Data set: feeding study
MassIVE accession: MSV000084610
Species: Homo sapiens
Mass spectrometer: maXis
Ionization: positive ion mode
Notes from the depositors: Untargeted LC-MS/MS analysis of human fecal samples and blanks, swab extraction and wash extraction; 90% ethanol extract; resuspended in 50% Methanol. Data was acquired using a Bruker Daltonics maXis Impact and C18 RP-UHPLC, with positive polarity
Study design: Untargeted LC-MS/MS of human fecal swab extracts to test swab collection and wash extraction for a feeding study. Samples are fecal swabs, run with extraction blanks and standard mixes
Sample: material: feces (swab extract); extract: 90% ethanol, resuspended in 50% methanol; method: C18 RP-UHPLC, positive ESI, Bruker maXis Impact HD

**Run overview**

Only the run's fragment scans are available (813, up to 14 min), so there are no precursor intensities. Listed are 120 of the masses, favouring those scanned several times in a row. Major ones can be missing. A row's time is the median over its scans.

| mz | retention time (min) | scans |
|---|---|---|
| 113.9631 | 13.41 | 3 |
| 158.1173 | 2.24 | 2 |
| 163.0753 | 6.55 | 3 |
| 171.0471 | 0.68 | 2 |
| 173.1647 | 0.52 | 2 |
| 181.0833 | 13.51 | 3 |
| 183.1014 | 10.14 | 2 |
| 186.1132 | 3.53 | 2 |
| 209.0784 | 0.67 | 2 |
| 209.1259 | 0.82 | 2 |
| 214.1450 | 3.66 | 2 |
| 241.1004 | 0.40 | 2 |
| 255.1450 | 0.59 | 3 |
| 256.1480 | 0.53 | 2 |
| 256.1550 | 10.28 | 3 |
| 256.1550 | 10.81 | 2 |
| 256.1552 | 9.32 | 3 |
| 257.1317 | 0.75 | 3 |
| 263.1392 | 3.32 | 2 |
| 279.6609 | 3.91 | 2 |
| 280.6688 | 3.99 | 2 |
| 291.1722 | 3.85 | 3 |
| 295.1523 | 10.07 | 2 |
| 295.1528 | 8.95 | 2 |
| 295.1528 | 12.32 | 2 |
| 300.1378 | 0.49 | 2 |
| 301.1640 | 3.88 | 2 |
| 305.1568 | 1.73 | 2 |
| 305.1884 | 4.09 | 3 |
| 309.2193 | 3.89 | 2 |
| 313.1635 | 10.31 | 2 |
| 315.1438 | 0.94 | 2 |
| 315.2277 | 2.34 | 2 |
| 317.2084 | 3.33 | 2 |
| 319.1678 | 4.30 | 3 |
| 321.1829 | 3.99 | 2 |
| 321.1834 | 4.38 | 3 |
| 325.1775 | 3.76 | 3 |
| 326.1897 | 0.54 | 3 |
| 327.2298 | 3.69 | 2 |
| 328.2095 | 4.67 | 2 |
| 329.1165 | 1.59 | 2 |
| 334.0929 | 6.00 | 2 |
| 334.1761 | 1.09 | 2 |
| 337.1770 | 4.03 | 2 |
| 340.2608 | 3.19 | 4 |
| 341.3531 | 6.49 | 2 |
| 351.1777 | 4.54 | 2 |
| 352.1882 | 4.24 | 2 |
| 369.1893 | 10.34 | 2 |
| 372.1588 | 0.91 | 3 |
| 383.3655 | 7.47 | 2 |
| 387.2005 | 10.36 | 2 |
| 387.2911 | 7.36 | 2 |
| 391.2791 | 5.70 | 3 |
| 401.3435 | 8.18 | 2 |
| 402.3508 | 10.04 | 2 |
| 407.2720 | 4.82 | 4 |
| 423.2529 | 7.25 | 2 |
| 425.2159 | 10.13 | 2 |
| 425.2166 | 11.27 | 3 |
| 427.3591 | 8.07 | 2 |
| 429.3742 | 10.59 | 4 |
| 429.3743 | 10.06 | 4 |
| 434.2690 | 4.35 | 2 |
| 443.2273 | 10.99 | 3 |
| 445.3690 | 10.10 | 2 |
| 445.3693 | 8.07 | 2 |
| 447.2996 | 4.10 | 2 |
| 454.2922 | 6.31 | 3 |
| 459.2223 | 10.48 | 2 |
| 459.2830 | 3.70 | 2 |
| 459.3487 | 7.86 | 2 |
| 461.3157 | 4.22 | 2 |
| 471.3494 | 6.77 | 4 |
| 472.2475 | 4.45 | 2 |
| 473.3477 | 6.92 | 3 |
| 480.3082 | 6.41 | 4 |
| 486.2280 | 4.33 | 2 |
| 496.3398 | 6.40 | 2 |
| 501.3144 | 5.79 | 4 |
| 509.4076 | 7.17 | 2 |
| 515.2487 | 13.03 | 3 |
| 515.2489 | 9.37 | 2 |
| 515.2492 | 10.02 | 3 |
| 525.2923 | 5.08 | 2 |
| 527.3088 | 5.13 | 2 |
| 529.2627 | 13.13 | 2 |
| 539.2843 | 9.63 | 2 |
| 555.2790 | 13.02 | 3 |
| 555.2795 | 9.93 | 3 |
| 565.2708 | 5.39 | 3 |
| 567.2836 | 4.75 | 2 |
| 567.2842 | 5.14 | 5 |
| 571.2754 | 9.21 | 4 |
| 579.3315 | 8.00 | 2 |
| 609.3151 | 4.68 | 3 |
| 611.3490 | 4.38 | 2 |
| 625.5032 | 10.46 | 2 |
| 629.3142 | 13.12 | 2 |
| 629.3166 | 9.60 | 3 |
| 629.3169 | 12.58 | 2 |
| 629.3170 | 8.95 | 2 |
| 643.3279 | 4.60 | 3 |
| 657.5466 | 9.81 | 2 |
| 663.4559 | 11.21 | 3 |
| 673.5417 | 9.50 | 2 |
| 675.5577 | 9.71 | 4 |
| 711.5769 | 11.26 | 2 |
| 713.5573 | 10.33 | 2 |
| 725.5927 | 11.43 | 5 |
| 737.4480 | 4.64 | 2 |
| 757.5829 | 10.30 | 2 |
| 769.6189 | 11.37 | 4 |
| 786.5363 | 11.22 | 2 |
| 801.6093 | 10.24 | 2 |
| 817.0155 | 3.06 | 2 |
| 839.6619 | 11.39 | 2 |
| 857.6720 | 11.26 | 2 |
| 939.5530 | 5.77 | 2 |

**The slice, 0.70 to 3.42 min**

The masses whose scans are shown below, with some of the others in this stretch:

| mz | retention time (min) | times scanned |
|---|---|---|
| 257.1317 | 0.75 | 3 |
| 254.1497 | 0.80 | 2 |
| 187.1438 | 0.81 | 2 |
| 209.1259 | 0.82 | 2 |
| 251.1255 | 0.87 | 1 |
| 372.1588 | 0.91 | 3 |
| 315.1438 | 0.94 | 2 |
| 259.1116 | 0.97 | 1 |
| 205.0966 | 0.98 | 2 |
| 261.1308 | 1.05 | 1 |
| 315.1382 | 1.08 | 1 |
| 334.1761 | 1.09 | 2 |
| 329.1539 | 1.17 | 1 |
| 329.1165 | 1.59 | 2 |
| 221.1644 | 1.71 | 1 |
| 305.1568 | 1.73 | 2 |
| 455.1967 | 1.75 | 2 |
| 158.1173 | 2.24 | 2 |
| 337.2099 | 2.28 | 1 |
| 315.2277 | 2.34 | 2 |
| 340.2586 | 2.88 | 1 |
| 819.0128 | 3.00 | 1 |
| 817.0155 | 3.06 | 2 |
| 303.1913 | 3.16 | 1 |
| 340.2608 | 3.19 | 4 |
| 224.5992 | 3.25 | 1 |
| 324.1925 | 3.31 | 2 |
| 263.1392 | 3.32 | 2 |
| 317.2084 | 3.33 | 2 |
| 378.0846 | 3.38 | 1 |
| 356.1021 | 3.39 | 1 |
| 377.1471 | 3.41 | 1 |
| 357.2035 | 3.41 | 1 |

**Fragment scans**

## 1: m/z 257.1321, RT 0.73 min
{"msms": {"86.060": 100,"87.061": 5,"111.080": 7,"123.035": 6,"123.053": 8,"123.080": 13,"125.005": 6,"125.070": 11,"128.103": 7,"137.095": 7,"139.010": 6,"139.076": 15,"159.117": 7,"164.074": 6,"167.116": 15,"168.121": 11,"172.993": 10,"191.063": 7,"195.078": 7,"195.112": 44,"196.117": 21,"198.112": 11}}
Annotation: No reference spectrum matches. Candidate ion formulas, none certain: C12H21N2O2S+, score 0.21. Small ions: 86.060 C4H8NO+.

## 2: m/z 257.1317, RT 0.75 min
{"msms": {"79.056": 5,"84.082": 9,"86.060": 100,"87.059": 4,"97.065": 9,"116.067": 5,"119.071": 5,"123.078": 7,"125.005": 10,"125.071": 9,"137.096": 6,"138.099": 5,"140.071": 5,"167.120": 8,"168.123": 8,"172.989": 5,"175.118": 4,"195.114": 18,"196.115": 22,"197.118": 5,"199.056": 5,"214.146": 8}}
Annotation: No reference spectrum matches. Candidate ion formulas, none certain: C12H21N2O2S+, score 0.31. Small ions: 167.120 C9H15N2O+, 86.060 C4H8NO+, 84.082 C5H10N+, 79.056 C6H7+.

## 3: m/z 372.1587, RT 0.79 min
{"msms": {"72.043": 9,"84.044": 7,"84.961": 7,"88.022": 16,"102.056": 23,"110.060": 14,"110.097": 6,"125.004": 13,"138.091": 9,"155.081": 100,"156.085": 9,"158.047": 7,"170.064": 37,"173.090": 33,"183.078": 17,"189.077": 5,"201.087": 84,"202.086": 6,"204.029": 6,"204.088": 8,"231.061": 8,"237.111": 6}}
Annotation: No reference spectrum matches. No formula scored well. Small ions: 110.097 C7H12N+, 102.056 C4H8NO2+, 72.043 C3H6NO+.

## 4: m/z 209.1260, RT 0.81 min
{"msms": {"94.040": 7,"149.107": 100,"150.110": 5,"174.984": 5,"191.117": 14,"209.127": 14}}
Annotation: Composition C11H17N2O2+; not identified further.
Assigned peaks: m/z 149.107 C9H13N2+ loss of C2H4O2; m/z 191.117 C11H15N2O+ loss of H2O; m/z 209.127 C11H17N2O2+ (precursor)

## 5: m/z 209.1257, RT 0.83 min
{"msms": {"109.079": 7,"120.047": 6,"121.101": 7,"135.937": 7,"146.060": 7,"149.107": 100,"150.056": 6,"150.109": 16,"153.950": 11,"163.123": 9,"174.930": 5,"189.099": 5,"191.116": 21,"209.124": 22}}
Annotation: [M+Na]+ of C9H18N2O2: N-(5-acetamidopentyl)acetamide, CC(=O)NCCCCCNC(C)=O. Another ion of the same compound would help confirm this.
Assigned peaks: m/z 191.116 C9H16N2NaO+ loss of H2O; m/z 209.124 C9H18N2NaO2+ (precursor)

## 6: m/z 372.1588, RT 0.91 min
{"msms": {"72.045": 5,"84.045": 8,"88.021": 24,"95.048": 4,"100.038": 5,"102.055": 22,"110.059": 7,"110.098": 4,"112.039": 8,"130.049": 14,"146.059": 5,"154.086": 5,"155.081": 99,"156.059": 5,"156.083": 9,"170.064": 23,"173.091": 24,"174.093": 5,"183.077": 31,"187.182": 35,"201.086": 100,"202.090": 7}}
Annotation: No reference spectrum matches. Candidate ion formulas, none certain: C16H26N3O5S+, score 0.10. Small ions: 102.055 C4H8NO2+, 84.045 C4H6NO+.

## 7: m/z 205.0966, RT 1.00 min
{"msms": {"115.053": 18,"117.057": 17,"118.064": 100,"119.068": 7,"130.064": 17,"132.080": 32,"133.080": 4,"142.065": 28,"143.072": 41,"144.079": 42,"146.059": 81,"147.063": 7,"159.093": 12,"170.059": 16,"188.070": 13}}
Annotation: Putatively Tryptophan (C11H12N2O2, [M+H]+): NC(Cc1c[nH]c2ccccc12)C(=O)O Isomers are not excluded.
Assigned peaks: m/z 115.053 C9H7+ loss of C2H6N2O2; m/z 118.064 C8H8N+ from *c1c[nH]c2ccccc12; m/z 130.064 C9H8N+ indolylmethyl (quinolinium); m/z 132.080 C9H10N+ from *Cc1c[nH]c2ccccc12; m/z 142.065 C10H8N+ loss of CH5NO2; m/z 144.079 C10H10N+ loss of CH3NO2; m/z 146.059 C9H8NO+ loss of C2H5NO; m/z 159.093 C10H11N2+ tryptophan immonium; m/z 170.059 C11H8NO+ loss of H2O + NH3; m/z 188.070 C11H10NO2+ loss of NH3

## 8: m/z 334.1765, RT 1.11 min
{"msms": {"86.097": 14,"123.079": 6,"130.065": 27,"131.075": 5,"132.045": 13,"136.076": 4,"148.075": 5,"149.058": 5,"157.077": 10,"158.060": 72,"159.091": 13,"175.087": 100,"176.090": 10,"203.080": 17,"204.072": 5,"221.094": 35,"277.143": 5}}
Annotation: C17H24N3O4+; most likely C17H23N3O4 as [M+H]+. No structure assigned. Class: Carboxylic acids and derivatives.
Assigned peaks: m/z 86.097 C5H12N+; m/z 130.065 C9H8N+; m/z 132.045 C8H6NO+; m/z 136.076 C8H10NO+; m/z 148.075 C9H10NO+; m/z 157.077 C10H9N2+; m/z 158.060 C10H8NO+; m/z 159.091 C10H11N2+; m/z 175.087 C10H11N2O+; m/z 203.080 C11H11N2O2+; m/z 277.143 C16H21O4+ loss of CH3N3
Candidates for C17H23N3O4 [M+H]+, with the chance of each: CC(C)CC(NC(=O)C(N)CC1C(=O)Nc2ccccc21)C(=O)O: 0.11; CC(C)CC(N)C(=O)NC(CC1C(=O)Nc2ccccc21)C(=O)O (in silico): 0.04; none of these: 0.85

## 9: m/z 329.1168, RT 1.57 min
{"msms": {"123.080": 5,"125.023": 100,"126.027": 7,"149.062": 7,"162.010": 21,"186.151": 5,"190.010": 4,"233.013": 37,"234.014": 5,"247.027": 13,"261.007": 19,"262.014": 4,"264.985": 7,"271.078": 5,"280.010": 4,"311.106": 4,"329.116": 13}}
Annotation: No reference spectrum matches. Candidate ion formulas, none certain: C14H21N2O5S+, score 0.28.

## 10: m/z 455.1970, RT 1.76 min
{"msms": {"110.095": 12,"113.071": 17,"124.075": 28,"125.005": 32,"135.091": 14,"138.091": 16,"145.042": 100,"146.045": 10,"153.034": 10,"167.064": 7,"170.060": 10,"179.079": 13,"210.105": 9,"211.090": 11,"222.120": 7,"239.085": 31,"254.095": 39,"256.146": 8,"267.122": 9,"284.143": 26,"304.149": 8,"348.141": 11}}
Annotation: Best ion formula, uncertain: C20H31N4O6S+.
Assigned peaks: m/z 110.095 C7H12N+; m/z 113.071 C5H9N2O+; m/z 124.075 C7H10NO+; m/z 125.005 C6H5OS+; m/z 135.091 C8H11N2+; m/z 138.091 C8H12NO+; m/z 145.042 C5H9N2OS+; m/z 167.064 C8H11N2S+; m/z 254.095 C11H16N3O2S+

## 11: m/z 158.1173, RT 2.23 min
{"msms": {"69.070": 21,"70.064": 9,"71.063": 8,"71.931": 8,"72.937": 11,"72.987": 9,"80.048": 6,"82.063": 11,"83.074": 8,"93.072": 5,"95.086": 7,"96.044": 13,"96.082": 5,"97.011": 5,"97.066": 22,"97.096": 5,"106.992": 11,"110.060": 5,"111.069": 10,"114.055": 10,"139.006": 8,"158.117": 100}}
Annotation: Best ion formula, uncertain: C8H16NO2+.
Assigned peaks: m/z 69.070 C5H9+ loss of C3H7NO2; m/z 70.064 C4H8N+ loss of C4H8O2; m/z 80.048 C5H6N+; m/z 82.063 C5H8N+ loss of C3H8O2; m/z 95.086 C7H11+ loss of CH5NO2; m/z 96.044 C5H6NO+; m/z 96.082 C6H10N+ loss of C2H6O2; m/z 97.066 C6H9O+ loss of C2H7NO; m/z 110.060 C6H8NO+; m/z 114.055 C5H8NO2+ loss of C3H8; m/z 158.117 C8H16NO2+ (precursor)

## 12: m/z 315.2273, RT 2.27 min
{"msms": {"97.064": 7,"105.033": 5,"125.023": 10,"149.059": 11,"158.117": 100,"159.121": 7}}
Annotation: Composition C16H31N2O4+; not identified further.
Assigned peaks: m/z 97.064 C6H9O+; m/z 105.033 C7H5O+; m/z 125.023 C6H5O3+; m/z 149.059 C9H9O2+; m/z 158.117 C8H16NO2+

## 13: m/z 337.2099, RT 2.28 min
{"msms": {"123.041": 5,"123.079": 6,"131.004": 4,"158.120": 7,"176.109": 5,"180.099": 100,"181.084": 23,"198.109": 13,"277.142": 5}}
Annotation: Best ion formula, uncertain: C16H30N2NaO4+. Another ion of the same compound would help confirm this.
Assigned peaks: m/z 180.099 C8H15NNaO2+; m/z 198.109 C8H17NNaO3+; m/z 277.142 C14H22NaO4+ loss of C2H8N2

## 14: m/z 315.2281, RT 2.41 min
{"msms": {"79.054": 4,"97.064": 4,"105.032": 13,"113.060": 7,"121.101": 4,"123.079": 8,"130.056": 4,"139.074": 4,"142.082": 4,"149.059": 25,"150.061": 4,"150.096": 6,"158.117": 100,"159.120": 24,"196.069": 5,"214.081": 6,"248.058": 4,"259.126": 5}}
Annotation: Composition C16H31N2O4+; not identified further.
Assigned peaks: m/z 79.054 C6H7+; m/z 97.064 C6H9O+; m/z 105.032 C7H5O+; m/z 113.060 C6H9O2+; m/z 139.074 C8H11O2+; m/z 149.059 C9H9O2+; m/z 158.117 C8H16NO2+

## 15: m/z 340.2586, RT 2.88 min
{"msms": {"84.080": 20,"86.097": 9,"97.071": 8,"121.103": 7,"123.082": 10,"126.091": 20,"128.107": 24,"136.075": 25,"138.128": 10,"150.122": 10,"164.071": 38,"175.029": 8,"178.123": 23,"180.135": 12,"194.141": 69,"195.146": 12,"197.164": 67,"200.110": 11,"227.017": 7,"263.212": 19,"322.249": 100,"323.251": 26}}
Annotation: C18H34N3O3+; most likely C18H33N3O3 as [M+H]+. No structure assigned.
Assigned peaks: m/z 84.080 C5H10N+; m/z 86.097 C5H12N+; m/z 126.091 C7H12NO+; m/z 128.107 C7H14NO+; m/z 136.075 C8H10NO+; m/z 138.128 C9H16N+; m/z 150.122 C5H16N3O2+; m/z 164.071 C9H10NO2+; m/z 178.123 C11H16NO+; m/z 180.135 C6H18N3O3+; m/z 197.164 C11H21N2O+; m/z 263.212 C16H27N2O+ loss of C2H7NO2; m/z 322.249 C18H32N3O2+ loss of H2O

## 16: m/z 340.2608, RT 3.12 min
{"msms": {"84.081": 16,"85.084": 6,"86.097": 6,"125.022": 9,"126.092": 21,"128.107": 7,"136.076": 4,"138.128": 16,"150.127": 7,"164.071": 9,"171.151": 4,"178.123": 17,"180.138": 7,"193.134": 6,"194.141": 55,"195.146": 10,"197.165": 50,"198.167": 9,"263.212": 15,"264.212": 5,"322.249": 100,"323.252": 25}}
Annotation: C18H34N3O3+; most likely C18H33N3O3 as [M+H]+. No structure assigned.
Assigned peaks: m/z 84.081 C5H10N+; m/z 86.097 C5H12N+; m/z 125.022 C6H5O3+; m/z 126.092 C7H12NO+; m/z 128.107 C7H14NO+; m/z 136.076 C8H10NO+; m/z 138.128 C9H16N+; m/z 150.127 C10H16N+; m/z 164.071 C9H10NO2+; m/z 178.123 C11H16NO+; m/z 180.138 C11H18NO+; m/z 193.134 C11H17N2O+; m/z 197.165 C11H21N2O+; m/z 263.212 C16H27N2O+ loss of C2H7NO2; m/z 322.249 C18H32N3O2+ loss of H2O

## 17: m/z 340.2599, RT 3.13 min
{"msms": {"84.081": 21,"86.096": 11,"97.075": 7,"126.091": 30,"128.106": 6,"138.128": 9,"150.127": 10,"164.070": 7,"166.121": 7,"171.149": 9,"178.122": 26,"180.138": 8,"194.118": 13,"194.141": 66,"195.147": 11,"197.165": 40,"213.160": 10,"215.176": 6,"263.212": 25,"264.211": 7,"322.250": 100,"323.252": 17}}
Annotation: C18H34N3O3+; most likely C18H33N3O3 as [M+H]+. No structure assigned.
Assigned peaks: m/z 84.081 C5H10N+; m/z 86.096 C5H12N+; m/z 97.075 C5H9N2+; m/z 126.091 C7H12NO+; m/z 128.106 C7H14NO+; m/z 138.128 C9H16N+; m/z 150.127 C10H16N+; m/z 164.070 C9H10NO2+; m/z 166.121 C10H16NO+; m/z 171.149 C9H19N2O+; m/z 178.122 C11H16NO+; m/z 180.138 C11H18NO+; m/z 194.118 C11H16NO2+; m/z 197.165 C11H21N2O+; m/z 213.160 C11H21N2O2+; m/z 215.176 C11H23N2O2+; m/z 263.212 C16H27N2O+ loss of C2H7NO2; m/z 322.250 C18H32N3O2+ loss of H2O

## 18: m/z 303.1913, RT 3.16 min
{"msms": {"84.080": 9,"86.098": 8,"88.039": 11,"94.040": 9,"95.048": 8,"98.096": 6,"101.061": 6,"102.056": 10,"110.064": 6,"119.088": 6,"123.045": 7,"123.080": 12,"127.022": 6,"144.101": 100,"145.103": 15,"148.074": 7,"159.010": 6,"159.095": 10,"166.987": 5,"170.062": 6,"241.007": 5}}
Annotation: C14H27N2O5+; most likely C14H26N2O5 as [M+H]+. No structure assigned. Class: Carboxylic acids and derivatives.
Assigned peaks: m/z 84.080 C5H10N+; m/z 86.098 C5H12N+; m/z 88.039 C3H6NO2+; m/z 95.048 C6H7O+; m/z 98.096 C6H12N+; m/z 101.061 C5H9O2+; m/z 102.056 C4H8NO2+; m/z 144.101 C7H14NO2+

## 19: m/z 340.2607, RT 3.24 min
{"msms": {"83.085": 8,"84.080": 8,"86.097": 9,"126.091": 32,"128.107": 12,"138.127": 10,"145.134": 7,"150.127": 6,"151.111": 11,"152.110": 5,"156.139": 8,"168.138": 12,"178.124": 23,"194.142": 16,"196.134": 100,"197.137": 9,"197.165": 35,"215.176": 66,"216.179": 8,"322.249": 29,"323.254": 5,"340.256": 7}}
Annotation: C18H34N3O3+; most likely C18H33N3O3 as [M+H]+. No structure assigned.
Assigned peaks: m/z 83.085 C6H11+; m/z 84.080 C5H10N+; m/z 86.097 C5H12N+; m/z 126.091 C7H12NO+; m/z 128.107 C7H14NO+; m/z 138.127 C9H16N+; m/z 145.134 C7H17N2O+; m/z 150.127 C10H16N+; m/z 151.111 C10H15O+; m/z 156.139 C9H18NO+; m/z 168.138 C10H18NO+; m/z 178.124 C11H16NO+; m/z 196.134 C11H18NO2+; m/z 197.165 C11H21N2O+; m/z 215.176 C11H23N2O2+; m/z 322.249 C18H32N3O2+ loss of H2O; m/z 340.256 C18H34N3O3+ (precursor)

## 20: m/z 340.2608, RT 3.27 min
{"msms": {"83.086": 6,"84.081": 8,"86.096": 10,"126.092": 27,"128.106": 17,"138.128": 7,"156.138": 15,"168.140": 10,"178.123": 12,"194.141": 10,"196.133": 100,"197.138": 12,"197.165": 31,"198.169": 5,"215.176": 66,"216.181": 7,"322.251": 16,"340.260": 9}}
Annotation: C18H34N3O3+; most likely C18H33N3O3 as [M+H]+. No structure assigned.
Assigned peaks: m/z 83.086 C6H11+; m/z 84.081 C5H10N+; m/z 86.096 C5H12N+; m/z 126.092 C7H12NO+; m/z 128.106 C7H14NO+; m/z 138.128 C9H16N+; m/z 156.138 C9H18NO+; m/z 168.140 C10H18NO+; m/z 178.123 C11H16NO+; m/z 196.133 C11H18NO2+; m/z 197.165 C11H21N2O+; m/z 215.176 C11H23N2O2+; m/z 322.251 C18H32N3O2+ loss of H2O; m/z 340.260 C18H34N3O3+ (precursor)

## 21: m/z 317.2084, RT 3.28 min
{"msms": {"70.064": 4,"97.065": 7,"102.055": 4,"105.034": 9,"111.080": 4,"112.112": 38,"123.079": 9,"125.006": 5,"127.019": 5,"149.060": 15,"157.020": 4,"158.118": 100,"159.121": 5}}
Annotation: C15H29N2O5+; most likely C15H28N2O5 as [M+H]+. No structure assigned. Class: Carboxylic acids and derivatives.
Assigned peaks: m/z 70.064 C4H8N+; m/z 97.065 C6H9O+; m/z 102.055 C4H8NO2+; m/z 105.034 C7H5O+; m/z 111.080 C7H11O+; m/z 112.112 C7H14N+; m/z 149.060 C9H9O2+; m/z 158.118 C8H16NO2+
Candidates for C15H28N2O5 [M+H]+, with the chance of each: CC(C)CC(NC(=O)C(C)NC(CC(C)C)C(=O)O)C(=O)O (in silico): 0.09; CCC(C)C(NC(=O)C(C)NC(CC(C)C)C(=O)O)C(=O)O (in silico): 0.04; none of these: 0.87

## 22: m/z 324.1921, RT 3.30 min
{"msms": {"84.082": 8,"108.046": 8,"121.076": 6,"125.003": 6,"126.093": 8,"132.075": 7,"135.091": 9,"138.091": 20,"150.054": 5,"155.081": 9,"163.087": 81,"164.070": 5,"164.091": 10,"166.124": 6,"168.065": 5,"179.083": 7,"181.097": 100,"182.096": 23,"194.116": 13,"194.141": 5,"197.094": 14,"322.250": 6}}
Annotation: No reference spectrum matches. Candidate ion formulas, none certain: C16H26N3O4+, score 0.41. Small ions: 84.082 C5H10N+.

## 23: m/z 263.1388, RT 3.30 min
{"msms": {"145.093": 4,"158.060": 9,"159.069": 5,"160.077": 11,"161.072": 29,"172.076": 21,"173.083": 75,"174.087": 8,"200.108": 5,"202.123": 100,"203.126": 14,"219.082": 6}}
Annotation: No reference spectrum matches. Candidate ion formulas, none certain: C14H19N2O3+, score 0.87. Assuming C14H19N2O3+: assigned ions: 202.123 C13H16NO+, 200.108 C13H14NO+, 172.076 C11H10NO+, 161.072 C9H9N2O+, 160.077 C10H10NO+, 158.060 C10H8NO+. Neutral losses: C3H9NO2 to 172.076.

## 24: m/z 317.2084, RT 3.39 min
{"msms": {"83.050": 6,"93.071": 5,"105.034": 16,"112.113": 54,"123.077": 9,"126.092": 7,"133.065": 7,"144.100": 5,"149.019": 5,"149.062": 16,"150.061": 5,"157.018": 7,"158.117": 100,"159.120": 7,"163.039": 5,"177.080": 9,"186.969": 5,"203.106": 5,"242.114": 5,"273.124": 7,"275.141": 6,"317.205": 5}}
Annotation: C15H29N2O5+; most likely C15H28N2O5 as [M+H]+. No structure assigned. Class: Carboxylic acids and derivatives. A better scan would help confirm this.
Assigned peaks: m/z 83.050 C5H7O+; m/z 93.071 C7H9+; m/z 105.034 C7H5O+; m/z 112.113 C7H14N+; m/z 126.092 C7H12NO+; m/z 133.065 C9H9O+; m/z 144.100 C7H14NO2+; m/z 149.019 C3H5N2O5+; m/z 158.117 C8H16NO2+; m/z 163.039 C9H7O3+; m/z 203.106 C13H15O2+; m/z 317.205 C15H29N2O5+ (precursor)
Candidates for C15H28N2O5 [M+H]+, with the chance of each: CC(C)CC(NC(=O)C(C)NC(CC(C)C)C(=O)O)C(=O)O (in silico): 0.08; CCC(C)C(NC(=O)C(C)NC(CC(C)C)C(=O)O)C(=O)O (in silico): 0.03; none of these: 0.89

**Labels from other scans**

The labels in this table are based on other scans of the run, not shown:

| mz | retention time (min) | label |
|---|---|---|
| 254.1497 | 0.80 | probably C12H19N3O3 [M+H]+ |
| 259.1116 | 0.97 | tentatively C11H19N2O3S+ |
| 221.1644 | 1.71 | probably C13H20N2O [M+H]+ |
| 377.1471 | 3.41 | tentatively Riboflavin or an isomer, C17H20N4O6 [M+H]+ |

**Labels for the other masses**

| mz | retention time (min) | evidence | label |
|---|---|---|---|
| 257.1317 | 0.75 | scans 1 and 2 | unlabelled |
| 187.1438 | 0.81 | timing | probably [M+H]+ of the molecule that gives 209.1259 (likely N-(5-acetamidopentyl)acetamide) |
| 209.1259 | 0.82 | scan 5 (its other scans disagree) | likely N-(5-acetamidopentyl)acetamide, C9H18N2O2 [M+Na]+ |
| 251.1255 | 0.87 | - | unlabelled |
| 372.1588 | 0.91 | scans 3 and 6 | unlabelled |
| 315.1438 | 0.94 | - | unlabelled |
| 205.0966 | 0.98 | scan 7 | putatively Tryptophan, C11H12N2O2 [M+H]+ |
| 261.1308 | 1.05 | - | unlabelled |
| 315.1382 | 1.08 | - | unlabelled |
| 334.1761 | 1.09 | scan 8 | probably C17H23N3O4 [M+H]+ |
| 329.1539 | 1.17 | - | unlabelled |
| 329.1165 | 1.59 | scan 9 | unlabelled |
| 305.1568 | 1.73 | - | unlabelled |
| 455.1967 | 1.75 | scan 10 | tentatively C20H31N4O6S+ |
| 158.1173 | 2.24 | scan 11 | tentatively C8H16NO2+ |
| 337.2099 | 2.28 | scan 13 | tentatively C16H30N2NaO4+ |
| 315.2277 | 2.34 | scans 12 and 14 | C16H31N2O4+ |
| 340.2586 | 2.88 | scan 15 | probably C18H33N3O3 [M+H]+ |
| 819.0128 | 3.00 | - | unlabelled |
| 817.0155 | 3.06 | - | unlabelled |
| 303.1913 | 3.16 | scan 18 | probably C14H26N2O5 [M+H]+ |
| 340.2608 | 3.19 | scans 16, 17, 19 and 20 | probably C18H33N3O3 [M+H]+ |
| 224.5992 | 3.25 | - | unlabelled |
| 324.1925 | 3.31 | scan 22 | unlabelled |
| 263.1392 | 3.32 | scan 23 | unlabelled |
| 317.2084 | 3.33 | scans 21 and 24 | probably C15H28N2O5 [M+H]+ |
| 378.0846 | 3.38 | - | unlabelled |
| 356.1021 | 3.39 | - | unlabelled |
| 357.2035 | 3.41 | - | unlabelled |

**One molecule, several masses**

- At 0.82 min, 2 masses probably come from one molecule, likely N-(5-acetamidopentyl)acetamide (C9H18N2O2): 209.1259 [M+Na]+ and 187.1438 [M+H]+.